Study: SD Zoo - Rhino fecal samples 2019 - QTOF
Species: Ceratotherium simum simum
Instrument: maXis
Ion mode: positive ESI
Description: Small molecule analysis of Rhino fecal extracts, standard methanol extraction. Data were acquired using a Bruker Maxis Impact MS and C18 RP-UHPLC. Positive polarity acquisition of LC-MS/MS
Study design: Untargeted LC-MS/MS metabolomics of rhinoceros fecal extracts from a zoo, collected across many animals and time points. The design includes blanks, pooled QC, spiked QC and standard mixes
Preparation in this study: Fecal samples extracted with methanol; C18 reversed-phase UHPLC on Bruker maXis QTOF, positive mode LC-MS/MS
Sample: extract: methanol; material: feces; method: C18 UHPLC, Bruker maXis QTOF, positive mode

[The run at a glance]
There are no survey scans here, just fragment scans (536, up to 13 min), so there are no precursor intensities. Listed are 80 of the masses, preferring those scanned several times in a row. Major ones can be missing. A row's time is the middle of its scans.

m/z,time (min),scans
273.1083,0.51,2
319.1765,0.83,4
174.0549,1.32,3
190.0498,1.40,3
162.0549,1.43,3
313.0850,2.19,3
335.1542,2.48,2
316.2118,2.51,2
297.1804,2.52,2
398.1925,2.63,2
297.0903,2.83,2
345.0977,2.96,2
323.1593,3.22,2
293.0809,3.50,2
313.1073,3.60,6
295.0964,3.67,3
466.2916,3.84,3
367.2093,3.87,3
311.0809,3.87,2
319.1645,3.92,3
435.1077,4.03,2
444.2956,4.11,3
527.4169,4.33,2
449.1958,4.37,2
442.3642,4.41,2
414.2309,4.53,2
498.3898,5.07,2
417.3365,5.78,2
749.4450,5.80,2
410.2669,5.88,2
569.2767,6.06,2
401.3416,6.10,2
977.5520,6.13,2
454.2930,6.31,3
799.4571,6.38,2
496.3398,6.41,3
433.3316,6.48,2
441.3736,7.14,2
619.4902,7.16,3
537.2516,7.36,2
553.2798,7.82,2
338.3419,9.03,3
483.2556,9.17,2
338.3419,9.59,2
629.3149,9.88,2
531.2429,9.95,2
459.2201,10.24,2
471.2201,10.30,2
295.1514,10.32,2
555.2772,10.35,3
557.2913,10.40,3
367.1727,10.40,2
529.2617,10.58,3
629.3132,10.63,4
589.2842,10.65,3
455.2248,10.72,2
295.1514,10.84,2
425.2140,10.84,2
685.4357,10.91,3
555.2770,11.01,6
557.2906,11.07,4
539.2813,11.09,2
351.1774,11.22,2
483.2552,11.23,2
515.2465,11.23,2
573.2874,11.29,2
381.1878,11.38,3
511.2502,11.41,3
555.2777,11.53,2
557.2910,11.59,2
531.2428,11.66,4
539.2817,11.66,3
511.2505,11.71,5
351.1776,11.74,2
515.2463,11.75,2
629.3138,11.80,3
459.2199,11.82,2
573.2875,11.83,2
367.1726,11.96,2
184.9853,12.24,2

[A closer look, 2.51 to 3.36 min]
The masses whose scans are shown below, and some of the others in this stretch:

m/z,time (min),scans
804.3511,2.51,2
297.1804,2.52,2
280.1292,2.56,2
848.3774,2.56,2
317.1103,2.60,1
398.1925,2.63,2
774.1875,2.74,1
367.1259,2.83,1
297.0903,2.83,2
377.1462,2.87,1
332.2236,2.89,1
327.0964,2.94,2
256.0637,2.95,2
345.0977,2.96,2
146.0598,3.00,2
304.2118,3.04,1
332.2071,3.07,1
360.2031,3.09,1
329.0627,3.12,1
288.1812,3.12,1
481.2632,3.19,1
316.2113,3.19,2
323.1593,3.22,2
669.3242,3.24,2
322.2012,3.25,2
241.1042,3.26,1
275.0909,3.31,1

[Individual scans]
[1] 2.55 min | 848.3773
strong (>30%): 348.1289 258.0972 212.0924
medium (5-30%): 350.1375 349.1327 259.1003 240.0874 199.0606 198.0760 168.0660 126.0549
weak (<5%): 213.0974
Fragments with one fitting formula: 168.0660 C8H10NO3+, 126.0549 C6H8NO2+. Formula: undetermined. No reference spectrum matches.

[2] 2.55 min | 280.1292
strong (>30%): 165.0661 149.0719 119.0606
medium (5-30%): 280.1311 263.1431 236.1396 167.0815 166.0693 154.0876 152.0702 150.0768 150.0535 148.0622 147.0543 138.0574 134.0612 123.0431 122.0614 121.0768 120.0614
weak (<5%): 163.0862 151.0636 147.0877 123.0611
Losses from the precursor: CO2 to 236.1396. Fragments with one fitting formula: 167.0815 C8H11N2O2+, 119.0606 C7H7N2+. Formula: undetermined. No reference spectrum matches.

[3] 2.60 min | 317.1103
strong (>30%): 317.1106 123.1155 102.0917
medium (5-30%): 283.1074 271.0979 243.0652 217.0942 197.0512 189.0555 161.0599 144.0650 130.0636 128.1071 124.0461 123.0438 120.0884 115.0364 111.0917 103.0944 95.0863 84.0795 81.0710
Fragments with one fitting formula: 144.0650 C6H10NO3+, 128.1071 C7H14NO+, 111.0917 C6H11N2+, 102.0917 C5H12NO+. Formula: undetermined. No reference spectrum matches.

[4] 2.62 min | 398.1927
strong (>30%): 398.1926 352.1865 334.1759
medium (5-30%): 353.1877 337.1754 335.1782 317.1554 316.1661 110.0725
Tentative composition C18H28N3O7+. (p = 0.64).
Peaks:
316.1661 C17H22N3O3+
334.1759 C17H24N3O4+ loss of CH2O2 + H2O
337.1754 C17H25N2O5+ loss of CH3NO2
352.1865 C17H26N3O5+ loss of CH2O2
398.1926 precursor

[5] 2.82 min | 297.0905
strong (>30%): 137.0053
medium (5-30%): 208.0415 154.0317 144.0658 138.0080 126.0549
Ion C13H17N2O4S+, likely [M+H]+ of C13H16N2O4S; structure open. (p = 0.87).
Peaks:
126.0549 C6H8NO2+
137.0053 C7H5OS+
144.0658 C6H10NO3+
154.0317 C7H8NOS+
Possible structures for C13H16N2O4S [M+H]+ (probability):
O=C(O)CCNC(=O)CCNC(=S)c1ccc(O)cc1 (in silico) (14%)
other (86%)

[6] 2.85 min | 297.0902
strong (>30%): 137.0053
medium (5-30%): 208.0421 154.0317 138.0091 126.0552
Ion C13H17N2O4S+, likely [M+H]+ of C13H16N2O4S; structure open. (p = 0.87).
Peaks:
126.0552 C6H8NO2+
137.0053 C7H5OS+
154.0317 C7H8NOS+
208.0421 C10H10NO2S+ loss of C3H7NO2
Possible structures for C13H16N2O4S [M+H]+ (probability):
O=C(O)CCNC(=O)CCNC(=S)c1ccc(O)cc1 (in silico) (14%)
other (86%)

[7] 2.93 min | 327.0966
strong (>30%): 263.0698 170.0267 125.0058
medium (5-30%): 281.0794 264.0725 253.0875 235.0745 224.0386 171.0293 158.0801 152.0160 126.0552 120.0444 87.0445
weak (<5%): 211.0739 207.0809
Fragments with one fitting formula: 126.0552 C6H8NO2+, 87.0445 C4H7O2+. Formula: undetermined. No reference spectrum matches.

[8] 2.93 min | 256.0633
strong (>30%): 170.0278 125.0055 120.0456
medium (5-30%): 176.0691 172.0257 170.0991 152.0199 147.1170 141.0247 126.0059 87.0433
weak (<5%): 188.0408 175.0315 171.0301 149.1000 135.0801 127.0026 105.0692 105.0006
Tentative composition C11H14NO4S+. (p = 0.54).
Peaks:
87.0433 C4H7O2+
105.0006 C3H5O2S+
105.0692 C8H9+
125.0055 C6H5OS+
127.0026 C5H3O4+
135.0801 C9H11O+
170.0278 C7H8NO2S+ loss of C4H6O2

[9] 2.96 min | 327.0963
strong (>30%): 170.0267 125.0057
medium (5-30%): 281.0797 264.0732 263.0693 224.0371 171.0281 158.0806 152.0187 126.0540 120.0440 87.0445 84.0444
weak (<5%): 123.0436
Fragments with one fitting formula: 87.0445 C4H7O2+, 84.0444 C4H6NO+. Formula: undetermined. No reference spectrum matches.

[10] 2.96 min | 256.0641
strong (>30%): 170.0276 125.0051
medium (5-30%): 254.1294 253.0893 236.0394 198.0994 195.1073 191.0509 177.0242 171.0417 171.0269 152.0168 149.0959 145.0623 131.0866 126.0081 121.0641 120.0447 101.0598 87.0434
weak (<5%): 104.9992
Formula candidates: C11H14NO4S+ 0.68. The first would be C11H13NO4S as [M+H]+. If C11H14NO4S+: fragments: 170.0276 C7H8NO2S+, 152.0168 C7H6NOS+, 149.0959 C10H13O+, 125.0051 C6H5OS+, 121.0641 C8H9O+, 120.0447 C7H6NO+, 101.0598 C5H9O2+, 87.0434 C4H7O2+. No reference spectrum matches.

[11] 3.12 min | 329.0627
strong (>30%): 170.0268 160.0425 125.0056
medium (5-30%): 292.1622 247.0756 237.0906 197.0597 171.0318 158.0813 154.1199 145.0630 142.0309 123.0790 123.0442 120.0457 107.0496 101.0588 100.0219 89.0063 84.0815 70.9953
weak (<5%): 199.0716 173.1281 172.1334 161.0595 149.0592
Fragments with one fitting formula: 107.0496 C7H7O+. Formula candidates: C13H17N2O4S2+ 0.20. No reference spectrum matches.

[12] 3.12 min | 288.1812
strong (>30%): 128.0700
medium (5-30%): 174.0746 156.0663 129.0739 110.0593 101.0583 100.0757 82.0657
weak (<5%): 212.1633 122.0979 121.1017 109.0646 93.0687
Fragments with one fitting formula: 100.0757 C5H10NO+, 82.0657 C5H8N+. Formula candidates: C14H26NO5+ 0.29. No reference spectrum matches.

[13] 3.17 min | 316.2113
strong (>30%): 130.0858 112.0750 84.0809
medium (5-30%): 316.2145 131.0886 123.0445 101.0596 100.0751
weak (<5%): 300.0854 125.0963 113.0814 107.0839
Tentative composition C16H30NO5+. (p = 0.82).
Peaks:
84.0809 C5H10N+
100.0751 C5H10NO+
101.0596 C5H9O2+
112.0750 C6H10NO+
125.0963 C8H13O+
130.0858 C6H12NO2+
316.2145 precursor

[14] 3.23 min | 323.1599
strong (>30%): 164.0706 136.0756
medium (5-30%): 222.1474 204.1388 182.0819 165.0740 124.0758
Tentative composition C16H23N2O5+. (p = 0.51).
Peaks:
124.0758 C7H10NO+
136.0756 C8H10NO+
164.0706 C9H10NO2+
182.0819 C9H12NO3+
204.1388 C13H18NO+

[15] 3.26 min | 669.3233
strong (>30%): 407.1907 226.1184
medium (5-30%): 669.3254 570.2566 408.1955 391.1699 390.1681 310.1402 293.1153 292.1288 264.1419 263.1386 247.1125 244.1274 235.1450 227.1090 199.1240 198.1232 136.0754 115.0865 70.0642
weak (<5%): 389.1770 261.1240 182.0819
Ion C33H45N6O9+, likely [M+H]+ of C33H44N6O9; structure open. (p = 0.97).
Peaks:
70.0642 C4H8N+
115.0865 C5H11N2O+
136.0754 C8H10NO+
182.0819 C9H12NO3+
198.1232 C9H16N3O2+
226.1184 C10H16N3O3+
235.1450 C13H19N2O2+
247.1125 C18H15O+
261.1240 C14H17N2O3+
263.1386 C14H19N2O3+
292.1288 C14H18N3O4+
293.1153 C15H13N6O+
310.1402 C14H20N3O5+
389.1770 C14H25N6O7+
407.1907 C19H27N4O6+
570.2566 C28H36N5O8+ loss of C5H9NO
669.3254 precursor
Possible structures for C33H44N6O9 [M+H]+ (probability):
CC(C)C(N)C(=O)NC(Cc1ccc(O)cc1)C(=O)N1CCCC1C(=O)NC(CCC(N)=O)C(=O)NC(Cc1ccc(O)cc1)C(=O)O (in silico) (5%)
CC(C)C(NC(=O)C(N)Cc1ccc(O)cc1)C(=O)N1CCCC1C(=O)NC(CCC(N)=O)C(=O)NC(Cc1ccc(O)cc1)C(=O)O (in silico) (5%)
other (90%)

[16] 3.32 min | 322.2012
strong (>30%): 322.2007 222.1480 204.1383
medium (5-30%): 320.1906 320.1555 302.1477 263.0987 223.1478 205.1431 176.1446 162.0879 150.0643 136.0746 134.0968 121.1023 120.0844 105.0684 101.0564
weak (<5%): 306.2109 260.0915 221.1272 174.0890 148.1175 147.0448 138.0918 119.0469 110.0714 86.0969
Ion C18H28NO4+, likely [M+H]+ of C18H27NO4; structure open. A better scan would help confirm this. (p = 0.80).
Peaks:
86.0969 C5H12N+
134.0968 C9H12N+
138.0918 C8H12NO+
147.0448 C9H7O2+
204.1383 C13H18NO+
222.1480 C13H20NO2+
223.1478 C17H19+
322.2007 precursor

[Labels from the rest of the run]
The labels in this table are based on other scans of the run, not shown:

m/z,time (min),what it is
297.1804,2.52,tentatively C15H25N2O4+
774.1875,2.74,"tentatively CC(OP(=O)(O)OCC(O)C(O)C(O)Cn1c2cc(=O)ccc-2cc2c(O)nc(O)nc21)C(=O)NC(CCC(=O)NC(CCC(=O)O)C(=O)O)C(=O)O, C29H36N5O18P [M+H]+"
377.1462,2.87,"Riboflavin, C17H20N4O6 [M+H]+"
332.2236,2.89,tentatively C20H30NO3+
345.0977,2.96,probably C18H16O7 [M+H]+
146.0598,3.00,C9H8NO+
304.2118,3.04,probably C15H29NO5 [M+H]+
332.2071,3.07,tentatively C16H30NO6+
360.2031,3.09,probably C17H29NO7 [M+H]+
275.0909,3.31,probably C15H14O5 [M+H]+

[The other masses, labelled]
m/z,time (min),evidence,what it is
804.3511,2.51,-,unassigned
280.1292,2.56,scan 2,unassigned
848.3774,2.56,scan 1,unassigned
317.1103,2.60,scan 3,unassigned
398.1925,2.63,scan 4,tentatively C18H28N3O7+
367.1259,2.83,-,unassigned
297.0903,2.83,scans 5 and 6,probably C13H16N2O4S [M+H]+
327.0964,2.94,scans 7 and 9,unassigned
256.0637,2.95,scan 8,tentatively C11H14NO4S+
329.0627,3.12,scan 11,unassigned
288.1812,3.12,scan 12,unassigned
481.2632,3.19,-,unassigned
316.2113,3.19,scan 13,tentatively C16H30NO5+
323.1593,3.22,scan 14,tentatively C16H23N2O5+
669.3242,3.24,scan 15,probably C33H44N6O9 [M+H]+
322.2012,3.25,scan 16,probably C18H27NO4 [M+H]+
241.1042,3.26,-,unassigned